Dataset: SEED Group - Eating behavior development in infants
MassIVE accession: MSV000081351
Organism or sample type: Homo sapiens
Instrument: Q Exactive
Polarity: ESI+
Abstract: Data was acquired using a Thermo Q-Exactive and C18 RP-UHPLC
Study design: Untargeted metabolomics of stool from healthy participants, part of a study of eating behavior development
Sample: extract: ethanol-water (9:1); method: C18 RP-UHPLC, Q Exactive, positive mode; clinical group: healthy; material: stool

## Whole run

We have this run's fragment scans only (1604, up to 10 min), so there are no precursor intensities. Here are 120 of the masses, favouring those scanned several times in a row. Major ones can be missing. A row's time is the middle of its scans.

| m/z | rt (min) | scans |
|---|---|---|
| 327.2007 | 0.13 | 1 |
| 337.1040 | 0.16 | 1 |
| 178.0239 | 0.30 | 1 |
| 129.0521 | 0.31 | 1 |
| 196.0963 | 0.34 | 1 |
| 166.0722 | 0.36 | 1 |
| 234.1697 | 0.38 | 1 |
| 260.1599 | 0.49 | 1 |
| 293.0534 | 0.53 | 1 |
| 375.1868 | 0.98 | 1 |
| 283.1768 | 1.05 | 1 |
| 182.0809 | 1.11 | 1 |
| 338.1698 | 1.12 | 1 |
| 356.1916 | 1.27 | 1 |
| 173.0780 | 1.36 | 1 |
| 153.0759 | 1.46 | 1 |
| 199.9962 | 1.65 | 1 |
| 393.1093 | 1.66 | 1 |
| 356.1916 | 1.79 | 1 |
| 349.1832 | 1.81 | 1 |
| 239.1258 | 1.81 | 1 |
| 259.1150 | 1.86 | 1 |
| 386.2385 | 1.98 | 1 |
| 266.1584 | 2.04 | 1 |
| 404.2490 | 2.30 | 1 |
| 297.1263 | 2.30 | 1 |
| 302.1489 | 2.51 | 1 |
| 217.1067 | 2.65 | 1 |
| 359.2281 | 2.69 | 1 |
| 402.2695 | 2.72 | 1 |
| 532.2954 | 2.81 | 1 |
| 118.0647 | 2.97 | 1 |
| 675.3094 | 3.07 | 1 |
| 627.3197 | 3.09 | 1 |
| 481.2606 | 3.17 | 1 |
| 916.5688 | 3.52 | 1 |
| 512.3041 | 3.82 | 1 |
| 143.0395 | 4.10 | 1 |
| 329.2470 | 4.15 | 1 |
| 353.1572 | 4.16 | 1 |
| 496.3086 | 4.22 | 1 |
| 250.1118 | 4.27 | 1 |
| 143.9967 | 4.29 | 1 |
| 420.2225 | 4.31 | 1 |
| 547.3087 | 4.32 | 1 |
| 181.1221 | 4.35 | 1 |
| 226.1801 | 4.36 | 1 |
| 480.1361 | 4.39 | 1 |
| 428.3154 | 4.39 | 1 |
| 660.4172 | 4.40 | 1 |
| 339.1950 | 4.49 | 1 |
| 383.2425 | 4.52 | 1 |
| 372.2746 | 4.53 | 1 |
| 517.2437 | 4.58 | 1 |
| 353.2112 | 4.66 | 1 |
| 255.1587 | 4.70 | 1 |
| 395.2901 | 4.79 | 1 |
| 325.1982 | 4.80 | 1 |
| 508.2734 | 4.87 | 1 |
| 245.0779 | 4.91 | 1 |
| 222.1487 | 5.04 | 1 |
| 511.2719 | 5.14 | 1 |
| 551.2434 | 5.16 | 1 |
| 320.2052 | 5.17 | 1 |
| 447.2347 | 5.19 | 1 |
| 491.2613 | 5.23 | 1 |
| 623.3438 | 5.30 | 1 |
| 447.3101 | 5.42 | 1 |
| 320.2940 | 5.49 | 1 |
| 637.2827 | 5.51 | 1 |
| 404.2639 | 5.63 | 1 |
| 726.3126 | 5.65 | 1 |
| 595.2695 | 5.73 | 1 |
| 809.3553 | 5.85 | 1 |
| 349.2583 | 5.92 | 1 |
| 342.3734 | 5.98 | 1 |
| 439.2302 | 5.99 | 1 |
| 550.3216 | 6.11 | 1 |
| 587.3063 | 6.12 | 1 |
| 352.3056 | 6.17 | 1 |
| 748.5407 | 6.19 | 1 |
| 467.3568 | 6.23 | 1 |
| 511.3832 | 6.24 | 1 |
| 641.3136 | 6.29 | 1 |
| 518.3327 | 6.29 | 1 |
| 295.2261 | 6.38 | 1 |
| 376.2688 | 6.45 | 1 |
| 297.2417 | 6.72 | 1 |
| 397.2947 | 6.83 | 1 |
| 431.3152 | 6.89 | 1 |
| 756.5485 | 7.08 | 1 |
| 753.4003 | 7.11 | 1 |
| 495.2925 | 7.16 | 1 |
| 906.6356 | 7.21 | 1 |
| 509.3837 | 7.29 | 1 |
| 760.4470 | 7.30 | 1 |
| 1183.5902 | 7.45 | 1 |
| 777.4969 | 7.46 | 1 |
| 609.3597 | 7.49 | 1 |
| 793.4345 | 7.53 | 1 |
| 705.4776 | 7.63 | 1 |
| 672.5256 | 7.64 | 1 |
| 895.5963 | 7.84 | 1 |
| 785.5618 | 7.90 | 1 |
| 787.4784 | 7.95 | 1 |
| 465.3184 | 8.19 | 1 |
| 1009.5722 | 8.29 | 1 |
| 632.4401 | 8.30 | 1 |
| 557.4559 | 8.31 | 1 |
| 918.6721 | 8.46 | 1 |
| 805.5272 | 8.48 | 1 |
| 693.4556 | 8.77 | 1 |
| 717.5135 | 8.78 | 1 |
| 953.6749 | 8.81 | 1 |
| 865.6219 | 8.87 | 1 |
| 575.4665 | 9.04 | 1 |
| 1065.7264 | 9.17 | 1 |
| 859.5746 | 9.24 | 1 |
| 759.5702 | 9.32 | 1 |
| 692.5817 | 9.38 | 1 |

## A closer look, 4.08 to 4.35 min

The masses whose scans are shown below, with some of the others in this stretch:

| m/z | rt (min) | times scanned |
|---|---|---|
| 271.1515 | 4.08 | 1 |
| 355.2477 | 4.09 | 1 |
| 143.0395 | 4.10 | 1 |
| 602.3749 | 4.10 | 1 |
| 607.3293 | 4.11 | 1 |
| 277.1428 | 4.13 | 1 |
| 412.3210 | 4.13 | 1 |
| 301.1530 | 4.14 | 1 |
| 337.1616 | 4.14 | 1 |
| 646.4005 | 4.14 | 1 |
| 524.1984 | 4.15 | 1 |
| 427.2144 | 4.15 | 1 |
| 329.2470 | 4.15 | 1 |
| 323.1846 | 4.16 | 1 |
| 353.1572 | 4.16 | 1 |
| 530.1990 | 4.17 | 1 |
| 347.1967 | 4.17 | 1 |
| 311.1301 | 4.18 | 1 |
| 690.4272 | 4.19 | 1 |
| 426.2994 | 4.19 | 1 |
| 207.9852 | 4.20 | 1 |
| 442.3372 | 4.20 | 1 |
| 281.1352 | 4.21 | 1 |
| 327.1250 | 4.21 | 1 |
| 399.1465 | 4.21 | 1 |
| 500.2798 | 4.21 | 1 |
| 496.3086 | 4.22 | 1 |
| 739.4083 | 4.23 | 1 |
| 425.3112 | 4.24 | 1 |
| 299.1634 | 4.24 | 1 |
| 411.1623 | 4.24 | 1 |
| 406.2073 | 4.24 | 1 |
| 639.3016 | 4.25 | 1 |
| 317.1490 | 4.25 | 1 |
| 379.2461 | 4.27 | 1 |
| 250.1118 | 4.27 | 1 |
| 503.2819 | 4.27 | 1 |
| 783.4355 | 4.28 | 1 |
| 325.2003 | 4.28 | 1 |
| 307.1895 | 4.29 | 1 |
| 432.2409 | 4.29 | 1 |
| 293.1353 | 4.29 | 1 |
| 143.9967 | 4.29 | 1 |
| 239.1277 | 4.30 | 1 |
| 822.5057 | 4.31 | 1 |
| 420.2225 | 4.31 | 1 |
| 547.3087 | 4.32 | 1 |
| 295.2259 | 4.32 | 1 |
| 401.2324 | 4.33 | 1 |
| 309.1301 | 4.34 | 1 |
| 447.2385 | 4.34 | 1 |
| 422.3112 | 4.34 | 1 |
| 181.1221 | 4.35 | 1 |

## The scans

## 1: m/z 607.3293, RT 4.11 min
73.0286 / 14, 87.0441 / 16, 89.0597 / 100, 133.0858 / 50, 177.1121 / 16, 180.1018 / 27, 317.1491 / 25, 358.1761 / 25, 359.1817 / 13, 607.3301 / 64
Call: Best ion formula, uncertain: C29H51O13+. This scan alone may not settle the call. Confidence 0.85.
Assigned peaks:
  m/z 607.3301 C29H51O13+ precursor
  m/z 177.1121 C8H17O4+
  m/z 89.0597 C4H9O2+
  m/z 87.0441 C4H7O2+
  m/z 73.0286 C3H5O2+
Chance of each structure for C29H50O13 [M+H]+:
  15% O=Cc1ccc(OCCOCCOCCOCCOCCOCCOCCOCCOCCOCCOCCO)cc1
  85% not listed

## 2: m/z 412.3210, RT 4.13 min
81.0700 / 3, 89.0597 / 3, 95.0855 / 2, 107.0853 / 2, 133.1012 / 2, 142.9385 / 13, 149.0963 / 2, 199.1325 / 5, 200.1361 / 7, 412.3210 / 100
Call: By mass alone: 149.0963 C10H13O+, 107.0853 C8H11+, 95.0855 C7H11+, 89.0597 C4H9O2+, 81.0700 C6H9+. Formula: undetermined. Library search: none.

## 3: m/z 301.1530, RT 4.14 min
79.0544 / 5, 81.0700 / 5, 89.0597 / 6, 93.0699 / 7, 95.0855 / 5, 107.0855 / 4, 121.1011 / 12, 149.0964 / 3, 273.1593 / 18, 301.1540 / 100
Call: Best ion formula, uncertain: C17H21N2O3+. This scan alone may not settle the call. Confidence 0.74.
Assigned peaks:
  m/z 301.1540 C17H21N2O3+ precursor
  m/z 273.1593 C16H21N2O2+
  m/z 149.0964 C10H13O+
  m/z 107.0855 C8H11+
  m/z 95.0855 C7H11+
  m/z 93.0699 C7H9+
  m/z 81.0700 C6H9+
  m/z 79.0544 C6H7+
Chance of each structure for C17H17NO3 [M+NH4]+:
  29% Morphinone, CN1CCC23c4c5ccc(O)c4OC2C(=O)C=CC3C1C5
  71% not listed

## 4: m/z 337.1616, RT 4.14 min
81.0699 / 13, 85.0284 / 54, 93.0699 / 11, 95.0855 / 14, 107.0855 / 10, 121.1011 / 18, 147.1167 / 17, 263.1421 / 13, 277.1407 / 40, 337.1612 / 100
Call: Neutral losses: C2H4O2 to 277.1407. Tentative formulas, best first: C14H29N2O3S2+, score 0.55; C16H26NaO6+, score 0.08. The first would be C14H28N2O3S2 as [M+H]+. Under C14H29N2O3S2+: assigned ions: 277.1407 C12H25N2OS2+, 263.1421 C11H23N2O3S+, 147.1167 C11H15+, 107.0855 C8H11+, 95.0855 C7H11+, 93.0699 C7H9+, 85.0284 C4H5O2+, 81.0699 C6H9+. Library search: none.

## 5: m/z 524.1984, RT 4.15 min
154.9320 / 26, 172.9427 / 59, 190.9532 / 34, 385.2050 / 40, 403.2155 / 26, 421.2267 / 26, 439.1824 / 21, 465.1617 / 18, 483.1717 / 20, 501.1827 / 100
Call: Formula: undetermined. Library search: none.

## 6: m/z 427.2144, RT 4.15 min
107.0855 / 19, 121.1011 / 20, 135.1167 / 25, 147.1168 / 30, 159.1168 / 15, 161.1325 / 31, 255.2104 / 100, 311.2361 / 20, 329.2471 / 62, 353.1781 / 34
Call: By mass alone: 161.1325 C12H17+, 159.1168 C12H15+, 147.1168 C11H15+, 135.1167 C10H15+, 107.0855 C8H11+. Tentative formulas, best first: C22H35O6S+, score 0.34. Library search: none.

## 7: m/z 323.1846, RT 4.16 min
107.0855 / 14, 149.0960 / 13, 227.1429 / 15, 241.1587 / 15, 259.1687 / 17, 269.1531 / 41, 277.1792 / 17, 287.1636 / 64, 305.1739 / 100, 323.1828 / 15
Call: Ion C18H27O5+, likely [M+H]+ of C18H26O5; structure open. Confidence 0.76.
Assigned peaks:
  m/z 323.1828 C18H27O5+ precursor
  m/z 305.1739 C18H25O4+
  m/z 287.1636 C18H23O3+
  m/z 277.1792 C17H25O3+
  m/z 269.1531 C18H21O2+
  m/z 259.1687 C17H23O2+
  m/z 241.1587 C17H21O+
  m/z 227.1429 C16H19O+
  m/z 149.0960 C10H13O+
  m/z 107.0855 C8H11+

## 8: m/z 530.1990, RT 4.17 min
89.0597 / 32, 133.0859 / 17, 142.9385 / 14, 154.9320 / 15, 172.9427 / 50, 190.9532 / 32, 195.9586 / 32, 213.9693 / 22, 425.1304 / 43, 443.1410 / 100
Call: By mass alone: 89.0597 C4H9O2+. Formula: undetermined. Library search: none.

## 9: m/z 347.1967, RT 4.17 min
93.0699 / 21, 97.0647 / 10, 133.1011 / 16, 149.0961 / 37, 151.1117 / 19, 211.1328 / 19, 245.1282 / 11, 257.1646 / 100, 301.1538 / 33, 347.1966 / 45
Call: Best ion formula, uncertain: C19H27N2O4+. This scan alone may not settle the call. Confidence 0.75.
Assigned peaks:
  m/z 347.1966 C19H27N2O4+ precursor
  m/z 301.1538 C17H21N2O3+
  m/z 257.1646 C16H21N2O+
  m/z 245.1282 C14H17N2O2+
  m/z 211.1328 C12H19O3+
  m/z 151.1117 C10H15O+
  m/z 149.0961 C10H13O+
  m/z 97.0647 C6H9O+
  m/z 93.0699 C7H9+

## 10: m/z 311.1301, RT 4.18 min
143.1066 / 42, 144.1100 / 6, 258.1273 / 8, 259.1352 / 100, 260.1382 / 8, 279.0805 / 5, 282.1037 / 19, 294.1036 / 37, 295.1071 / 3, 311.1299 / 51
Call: Likely Desloratadine, Clc1ccc2c(c1)CCc1cccnc1C2=C1CCNCC1 (C19H19ClN2, [M+H]+). Confidence 0.78. Likely class: Benzazepines.
Assigned peaks:
  m/z 311.1299 C19H20ClN2+ precursor
  m/z 294.1036 C19H17ClN+
  m/z 282.1037 C18H17ClN+
  m/z 259.1352 C19H17N+•
Chance of each structure for C19H19ClN2 [M+H]+:
  78% Desloratadine, Clc1ccc2c(c1)CCc1cccnc1C2=C1CCNCC1
  4% Clc1ccc2c(c1)CCc1ccncc1C2=C1CCNCC1
  18% not listed

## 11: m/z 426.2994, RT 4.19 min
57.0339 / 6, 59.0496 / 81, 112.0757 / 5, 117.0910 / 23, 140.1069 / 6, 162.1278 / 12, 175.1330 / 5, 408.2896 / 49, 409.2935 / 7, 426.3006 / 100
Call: Composition C27H40NO3+; not identified further. Confidence 0.98.
Assigned peaks:
  m/z 426.3006 C27H40NO3+ precursor
  m/z 408.2896 C27H38NO2+
  m/z 175.1330 C9H19O3+
  m/z 162.1278 C11H16N+
  m/z 140.1069 C8H14NO+
  m/z 117.0910 C6H13O2+
  m/z 112.0757 C6H10NO+
  m/z 59.0496 C3H7O+
  m/z 57.0339 C3H5O+

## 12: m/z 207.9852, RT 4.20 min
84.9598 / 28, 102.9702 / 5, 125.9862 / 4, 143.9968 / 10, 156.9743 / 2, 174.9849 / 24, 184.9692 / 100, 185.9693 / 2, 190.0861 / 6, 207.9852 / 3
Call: Likely inorganic or metal-containing ion. Confidence 0.80.

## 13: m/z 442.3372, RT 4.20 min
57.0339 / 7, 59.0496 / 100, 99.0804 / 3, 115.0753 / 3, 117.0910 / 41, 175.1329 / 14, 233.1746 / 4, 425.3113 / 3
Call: Likely PPG (7), CC(O)COC(C)COC(C)COC(C)COC(C)COC(C)COC(C)CO (C21H44O8, [M+NH4]+). Confidence 0.86. Likely class: Organooxygen compounds.
Assigned peaks:
  m/z 175.1329 C9H19O3+
  m/z 117.0910 C6H13O2+
  m/z 59.0496 C3H7O+
  m/z 57.0339 C3H5O+
Chance of each structure for C21H44O8 [M+NH4]+:
  86% PPG (7), CC(O)COC(C)COC(C)COC(C)COC(C)COC(C)COC(C)CO
  3% CC(O)COCC(C)OCC(C)OCC(C)OCC(C)OCC(C)OCC(C)O
  11% not listed

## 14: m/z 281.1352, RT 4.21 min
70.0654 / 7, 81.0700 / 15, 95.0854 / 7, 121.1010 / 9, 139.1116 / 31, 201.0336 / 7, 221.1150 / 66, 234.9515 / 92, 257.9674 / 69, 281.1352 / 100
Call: Likely metal adduct ion. Confidence 0.56.

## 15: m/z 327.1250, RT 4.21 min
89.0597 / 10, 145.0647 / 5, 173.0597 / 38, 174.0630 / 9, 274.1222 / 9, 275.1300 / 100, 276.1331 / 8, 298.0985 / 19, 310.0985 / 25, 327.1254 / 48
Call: Composition C19H20ClN2O+; not identified further.

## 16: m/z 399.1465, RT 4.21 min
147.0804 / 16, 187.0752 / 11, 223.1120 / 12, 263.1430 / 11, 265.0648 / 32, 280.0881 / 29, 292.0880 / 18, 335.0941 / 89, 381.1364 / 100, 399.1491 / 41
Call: Ion C22H24ClN2O3+, likely [M+H]+ of C22H23ClN2O3; structure open. Confidence 0.82. Likely class: Benzazepines.
Assigned peaks:
  m/z 399.1491 C22H24ClN2O3+ precursor
  m/z 381.1364 C22H22ClN2O2+
  m/z 335.0941 C20H16ClN2O+
  m/z 292.0880 C19H15ClN+
  m/z 280.0881 C18H15ClN+
  m/z 265.0648 C17H12ClN+•
  m/z 263.1430 C19H19O+
  m/z 223.1120 C16H15O+
  m/z 187.0752 C12H11O2+
  m/z 147.0804 C10H11O+
Chance of each structure for C22H23ClN2O3 [M+H]+:
  5% CCOC(=O)N1CCC(C2(O)c3ccc(Cl)cc3C=Cc3cccnc32)CC1 (in silico)
  5% CCOC(=O)N1CCC(O)(C2c3ccc(Cl)cc3C=Cc3cccnc32)CC1 (in silico)
  4% CCOC(=O)N1CCC(=C2c3ccc(Cl)cc3C(O)Cc3cccnc32)CC1
  3% CCOC(=O)N1CC=C(C2c3ccc(Cl)cc3C(O)Cc3cccnc32)CC1 (in silico)
  83% not listed

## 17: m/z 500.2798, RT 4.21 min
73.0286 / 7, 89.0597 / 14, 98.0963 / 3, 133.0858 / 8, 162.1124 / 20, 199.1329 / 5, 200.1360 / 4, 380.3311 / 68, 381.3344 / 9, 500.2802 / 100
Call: Best ion formula, uncertain: C27H43NNaO4S+. This ion alone may not settle the call.

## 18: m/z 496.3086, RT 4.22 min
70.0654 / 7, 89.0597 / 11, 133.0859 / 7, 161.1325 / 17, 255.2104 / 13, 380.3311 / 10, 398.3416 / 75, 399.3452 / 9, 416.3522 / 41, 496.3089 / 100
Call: Ion C27H46NO5S+, likely [M+H]+ of C27H45NO5S; structure open. Confidence 0.97. Likely class: Steroids and steroid derivatives.
Assigned peaks:
  m/z 496.3089 C27H46NO5S+ precursor
  m/z 416.3522 C27H46NO2+
  m/z 398.3416 C27H44NO+
  m/z 255.2104 C19H27+
  m/z 161.1325 C12H17+
  m/z 70.0654 C4H8N+
Chance of each structure for C27H45NO5S [M+H]+:
  19% CC1CCC2(NC1)OC1CC3C4CCC5CC(OS(=O)(=O)O)CCC5(C)C4CCC3(C)C1C2C (in silico)
  81% not listed

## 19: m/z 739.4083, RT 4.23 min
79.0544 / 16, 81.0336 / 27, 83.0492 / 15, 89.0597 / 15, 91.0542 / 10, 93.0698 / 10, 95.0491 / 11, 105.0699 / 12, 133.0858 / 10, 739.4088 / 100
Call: Ion C33H64NaO16+, likely [M+Na]+ of C33H64O16; structure open. This ion alone may not settle the call. Confidence 0.76.
Assigned peaks:
  m/z 739.4088 C33H64NaO16+ precursor
  m/z 105.0699 C8H9+
  m/z 95.0491 C6H7O+
  m/z 93.0698 C7H9+
  m/z 91.0542 C7H7+
  m/z 89.0597 C4H9O2+
  m/z 83.0492 C5H7O+
  m/z 81.0336 C5H5O+
  m/z 79.0544 C6H7+

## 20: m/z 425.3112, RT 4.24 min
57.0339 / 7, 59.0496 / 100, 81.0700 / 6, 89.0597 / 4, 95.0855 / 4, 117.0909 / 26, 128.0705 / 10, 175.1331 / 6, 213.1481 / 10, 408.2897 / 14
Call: Elutes with scan 13, and together they fit one molecule, C21H44O8, as [M+NH4]+ there and [M+H]+ here. So this ion is probably C21H45O8+.
Assigned peaks:
  m/z 213.1481 C12H21O3+
  m/z 175.1331 C9H19O3+
  m/z 117.0909 C6H13O2+
  m/z 95.0855 C7H11+
  m/z 81.0700 C6H9+
  m/z 59.0496 C3H7O+
  m/z 57.0339 C3H5O+
Chance of each structure for C21H44O8 [M+H]+:
  24% PPG (7), CC(O)COC(C)COC(C)COC(C)COC(C)COC(C)COC(C)CO
  76% not listed

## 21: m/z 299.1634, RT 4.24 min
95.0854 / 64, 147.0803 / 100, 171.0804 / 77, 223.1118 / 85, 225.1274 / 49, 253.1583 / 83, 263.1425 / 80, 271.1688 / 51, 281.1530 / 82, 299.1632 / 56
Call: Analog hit: prednisolone | CC12C=CC(=O)C=C1CCC1C2C(O)CC2(C)C1CCC2(O)C(=O)CO | [M+H-2H2O]+ | delta -26.0157 | -C2H2. Ion formula C19H23O3+. The scaffold is a hypothesis.
Assigned peaks:
  m/z 299.1632 C19H23O3+ precursor
  m/z 281.1530 C19H21O2+
  m/z 263.1425 C19H19O+
  m/z 253.1583 C18H21O+
  m/z 225.1274 C16H17O+
  m/z 223.1118 C16H15O+
  m/z 171.0804 C12H11O+
  m/z 147.0803 C10H11O+
  m/z 95.0854 C7H11+

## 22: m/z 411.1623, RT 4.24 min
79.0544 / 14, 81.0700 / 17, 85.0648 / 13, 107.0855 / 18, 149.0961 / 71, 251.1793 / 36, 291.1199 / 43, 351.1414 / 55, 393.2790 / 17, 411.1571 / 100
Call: Neutral losses: C2H4O2 to 351.1414. By mass alone: 149.0961 C10H13O+, 107.0855 C8H11+, 85.0648 C5H9O+, 81.0700 C6H9+, 79.0544 C6H7+. Tentative formulas, best first: C24H27O4S+, score 0.16; C18H28NaO9+, score 0.15. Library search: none.

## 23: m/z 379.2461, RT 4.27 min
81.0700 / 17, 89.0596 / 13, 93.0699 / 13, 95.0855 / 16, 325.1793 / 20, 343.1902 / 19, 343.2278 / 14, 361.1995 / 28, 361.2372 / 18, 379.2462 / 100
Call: Neutral losses: H2O to 361.2372. By mass alone: 95.0855 C7H11+, 93.0699 C7H9+, 89.0596 C4H9O2+, 81.0700 C6H9+. Formula: undetermined. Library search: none.

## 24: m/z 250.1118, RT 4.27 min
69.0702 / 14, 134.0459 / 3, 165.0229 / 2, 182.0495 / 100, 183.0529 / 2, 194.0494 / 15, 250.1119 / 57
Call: Tentatively N-(3-methylbut-2-enyl)-2-methylsulfanyl-7H-purin-6-amine, CSc1nc(NCC=C(C)C)c2[nH]cnc2n1 (C11H15N5S, [M+H]+). Confidence 0.62.
Assigned peaks:
  m/z 250.1119 C11H16N5S+ precursor
  m/z 194.0494 C7H8N5S+
  m/z 182.0495 C6H8N5S+
  m/z 69.0702 C5H9+
Chance of each structure for C11H15N5S [M+H]+:
  62% N-(3-methylbut-2-enyl)-2-methylsulfanyl-7H-purin-6-amine, CSc1nc(NCC=C(C)C)c2[nH]cnc2n1
  38% not listed

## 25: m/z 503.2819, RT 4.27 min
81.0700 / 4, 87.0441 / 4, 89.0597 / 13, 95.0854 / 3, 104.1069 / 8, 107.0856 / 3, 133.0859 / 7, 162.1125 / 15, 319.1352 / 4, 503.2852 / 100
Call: Best ion formula, uncertain: C23H44NaO10+. This ion alone may not settle the call. Confidence 0.68.
Assigned peaks:
  m/z 503.2852 C23H44NaO10+ precursor
  m/z 319.1352 C12H24NaO8+
  m/z 107.0856 C8H11+
  m/z 95.0854 C7H11+
  m/z 89.0597 C4H9O2+
  m/z 87.0441 C4H7O2+
  m/z 81.0700 C6H9+

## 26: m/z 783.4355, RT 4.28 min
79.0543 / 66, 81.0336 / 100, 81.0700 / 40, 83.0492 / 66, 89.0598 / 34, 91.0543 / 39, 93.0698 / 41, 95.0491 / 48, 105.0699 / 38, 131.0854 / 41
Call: Best ion formula, uncertain: C35H68NaO17+. This ion alone may not settle the call. Confidence 0.61.
Assigned peaks:
  m/z 131.0854 C10H11+
  m/z 105.0699 C8H9+
  m/z 95.0491 C6H7O+
  m/z 93.0698 C7H9+
  m/z 91.0543 C7H7+
  m/z 89.0598 C4H9O2+
  m/z 83.0492 C5H7O+
  m/z 81.0700 C6H9+
  m/z 81.0336 C5H5O+
  m/z 79.0543 C6H7+

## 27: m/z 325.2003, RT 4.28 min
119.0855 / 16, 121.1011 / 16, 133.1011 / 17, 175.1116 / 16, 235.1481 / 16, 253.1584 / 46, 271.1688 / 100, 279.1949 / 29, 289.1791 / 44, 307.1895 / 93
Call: Ion C18H29O5+, likely [M+H]+ of C18H28O5; structure open. Confidence 0.82.
Assigned peaks:
  m/z 307.1895 C18H27O4+
  m/z 289.1791 C18H25O3+
  m/z 279.1949 C17H27O3+
  m/z 271.1688 C18H23O2+
  m/z 253.1584 C18H21O+
  m/z 235.1481 C18H19+
  m/z 175.1116 C12H15O+
  m/z 119.0855 C9H11+

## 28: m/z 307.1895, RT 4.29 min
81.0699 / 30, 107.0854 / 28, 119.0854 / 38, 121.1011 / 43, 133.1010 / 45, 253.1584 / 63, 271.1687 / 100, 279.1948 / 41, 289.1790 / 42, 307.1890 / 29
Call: Comes out with scan 27, and together they fit one molecule, C18H28O5, as [M+H]+ there and [M+H-H2O]+ here. That would make the ion C18H27O4+.
Assigned peaks:
  m/z 307.1890 C18H27O4+ precursor
  m/z 289.1790 C18H25O3+
  m/z 279.1948 C17H27O3+
  m/z 271.1687 C18H23O2+
  m/z 253.1584 C18H21O+
  m/z 119.0854 C9H11+
  m/z 107.0854 C8H11+
  m/z 81.0699 C6H9+

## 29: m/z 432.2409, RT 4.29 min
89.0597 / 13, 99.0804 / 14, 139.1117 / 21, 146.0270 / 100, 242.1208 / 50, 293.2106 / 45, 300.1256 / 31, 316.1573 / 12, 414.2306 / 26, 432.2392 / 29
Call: Ion C21H38NO6S+, likely [M+H]+ of C21H37NO6S; structure open. Confidence 0.88.
Assigned peaks:
  m/z 432.2392 C21H38NO6S+ precursor
  m/z 414.2306 C21H36NO5S+
  m/z 316.1573 C15H26NO4S+
  m/z 300.1256 C14H22NO4S+
  m/z 293.2106 C18H29O3+
  m/z 242.1208 C12H20NO2S+
  m/z 146.0270 C5H8NO2S+
  m/z 139.1117 C9H15O+
  m/z 99.0804 C6H11O+

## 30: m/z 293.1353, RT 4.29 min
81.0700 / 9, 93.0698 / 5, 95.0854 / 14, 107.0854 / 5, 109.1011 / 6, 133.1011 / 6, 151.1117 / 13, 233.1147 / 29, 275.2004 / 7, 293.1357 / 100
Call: Neutral losses: C2H4O2 to 233.1147. By mass alone: 151.1117 C10H15O+, 109.1011 C8H13+, 107.0854 C8H11+, 95.0854 C7H11+, 93.0698 C7H9+, 81.0700 C6H9+. Formula: undetermined. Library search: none.

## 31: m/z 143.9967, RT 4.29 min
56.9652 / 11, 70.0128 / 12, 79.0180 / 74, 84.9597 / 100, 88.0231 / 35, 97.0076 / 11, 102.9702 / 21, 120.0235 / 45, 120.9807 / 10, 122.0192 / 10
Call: Likely inorganic or metal-containing ion. This scan alone may not settle the call. Confidence 0.78.

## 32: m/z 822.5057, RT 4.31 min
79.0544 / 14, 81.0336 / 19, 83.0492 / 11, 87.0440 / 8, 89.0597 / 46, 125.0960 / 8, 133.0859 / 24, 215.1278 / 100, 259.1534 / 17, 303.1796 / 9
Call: Ion C37H76NO18+, likely [M+NH4]+ of C37H72O18; structure open. This scan alone may not settle the call. Confidence 0.85.
Assigned peaks:
  m/z 303.1796 C15H27O6+
  m/z 259.1534 C13H23O5+
  m/z 215.1278 C11H19O4+
  m/z 125.0960 C8H13O+
  m/z 89.0597 C4H9O2+
  m/z 87.0440 C4H7O2+
  m/z 83.0492 C5H7O+
  m/z 81.0336 C5H5O+
  m/z 79.0544 C6H7+
Chance of each structure for C37H72O18 [M+NH4]+:
  14% O=C(O)CCCCCCCC(=O)OCCOCCOCCOCCOCCOCCOCCOCCOCCOCCOCCOCCOCCOCCO (in silico)
  86% not listed

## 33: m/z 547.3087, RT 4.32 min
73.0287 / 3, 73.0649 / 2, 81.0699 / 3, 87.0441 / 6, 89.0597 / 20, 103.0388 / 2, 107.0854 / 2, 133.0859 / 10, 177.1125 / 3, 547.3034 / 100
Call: By mass alone: 107.0854 C8H11+, 103.0388 C4H7O3+, 89.0597 C4H9O2+, 87.0441 C4H7O2+, 81.0699 C6H9+, 73.0649 C4H9O+, 73.0287 C3H5O2+. Formula: undetermined. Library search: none.

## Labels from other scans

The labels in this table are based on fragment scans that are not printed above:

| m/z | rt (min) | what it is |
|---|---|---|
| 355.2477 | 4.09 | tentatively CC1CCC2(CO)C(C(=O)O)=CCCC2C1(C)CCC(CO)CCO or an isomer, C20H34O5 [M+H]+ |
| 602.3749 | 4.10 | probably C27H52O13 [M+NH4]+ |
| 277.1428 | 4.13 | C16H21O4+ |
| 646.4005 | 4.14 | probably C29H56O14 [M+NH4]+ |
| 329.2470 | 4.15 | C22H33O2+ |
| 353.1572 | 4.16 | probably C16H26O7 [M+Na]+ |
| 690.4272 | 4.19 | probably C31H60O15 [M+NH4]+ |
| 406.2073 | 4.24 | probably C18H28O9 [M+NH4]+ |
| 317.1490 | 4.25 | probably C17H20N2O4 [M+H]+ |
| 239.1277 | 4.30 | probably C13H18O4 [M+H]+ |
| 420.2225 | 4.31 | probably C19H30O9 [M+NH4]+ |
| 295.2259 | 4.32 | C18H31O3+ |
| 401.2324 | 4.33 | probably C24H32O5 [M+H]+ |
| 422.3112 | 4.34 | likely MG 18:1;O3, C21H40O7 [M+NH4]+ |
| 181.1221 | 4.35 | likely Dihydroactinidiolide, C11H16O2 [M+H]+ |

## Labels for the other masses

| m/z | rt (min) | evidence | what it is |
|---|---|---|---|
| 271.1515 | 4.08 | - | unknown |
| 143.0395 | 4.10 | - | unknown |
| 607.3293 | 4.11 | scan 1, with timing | tentatively C29H51O13+, though it may just be [M+Na]+ of the molecule that gives 602.3749 (C27H52O13) |
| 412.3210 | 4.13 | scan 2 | unknown |
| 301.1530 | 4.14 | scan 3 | tentatively C17H21N2O3+ |
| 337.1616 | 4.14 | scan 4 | unknown |
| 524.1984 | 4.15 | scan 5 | unknown |
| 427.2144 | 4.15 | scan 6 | unknown |
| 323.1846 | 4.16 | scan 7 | probably C18H26O5 [M+H]+ |
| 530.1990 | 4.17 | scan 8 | unknown |
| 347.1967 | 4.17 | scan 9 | tentatively C19H27N2O4+ |
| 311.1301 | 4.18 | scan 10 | likely Desloratadine, C19H19ClN2 [M+H]+ |
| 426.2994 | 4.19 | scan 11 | C27H40NO3+ |
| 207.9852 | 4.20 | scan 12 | probably an inorganic or metal-containing ion |
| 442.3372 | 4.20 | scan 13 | likely PPG (7), C21H44O8 [M+NH4]+, usually a lab contaminant |
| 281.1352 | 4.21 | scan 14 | probably a metal adduct ion |
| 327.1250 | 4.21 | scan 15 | probably C19H20ClN2O+ |
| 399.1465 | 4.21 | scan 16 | probably C22H23ClN2O3 [M+H]+ |
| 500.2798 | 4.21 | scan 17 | tentatively C27H43NNaO4S+ |
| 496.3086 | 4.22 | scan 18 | probably C27H45NO5S [M+H]+ |
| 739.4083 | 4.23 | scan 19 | probably C33H64O16 [M+Na]+ |
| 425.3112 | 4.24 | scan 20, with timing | probably [M+H]+ of the molecule that gives 442.3372 (likely PPG (7)), usually a lab contaminant |
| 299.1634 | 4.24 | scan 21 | C19H23O3+ |
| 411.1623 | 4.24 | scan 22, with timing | probably [M+Na]+ of the molecule that gives 406.2073 (C18H28O9) |
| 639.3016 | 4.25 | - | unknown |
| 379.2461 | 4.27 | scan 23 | unknown |
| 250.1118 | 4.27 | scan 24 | tentatively N-(3-methylbut-2-enyl)-2-methylsulfanyl-7H-purin-6-amine, C11H15N5S [M+H]+ |
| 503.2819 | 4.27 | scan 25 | tentatively C23H44NaO10+ |
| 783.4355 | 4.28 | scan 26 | tentatively C35H68NaO17+ |
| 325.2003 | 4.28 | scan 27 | probably C18H28O5 [M+H]+ |
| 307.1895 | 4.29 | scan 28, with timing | probably [M+H-H2O]+ of the molecule that gives 325.2003 (C18H28O5) |
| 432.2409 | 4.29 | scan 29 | probably C21H37NO6S [M+H]+ |
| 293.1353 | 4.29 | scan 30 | unknown |
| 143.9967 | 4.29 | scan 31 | probably an inorganic or metal-containing ion |
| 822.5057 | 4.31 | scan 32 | probably C37H72O18 [M+NH4]+ |
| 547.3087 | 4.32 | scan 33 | unknown |
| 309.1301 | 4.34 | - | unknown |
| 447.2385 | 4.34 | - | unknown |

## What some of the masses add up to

- At 4.20 min, 2 masses probably come from one molecule, likely PPG (7) (C21H44O8), usually a lab contaminant: 442.3372 [M+NH4]+ and 425.3112 [M+H]+.
- At 4.24 min, 2 masses probably come from one molecule, C18H28O9: 406.2073 [M+NH4]+ and 411.1623 [M+Na]+.
- At 4.28 min, 2 masses probably come from one molecule, C18H28O5: 325.2003 [M+H]+ and 307.1895 [M+H-H2O]+.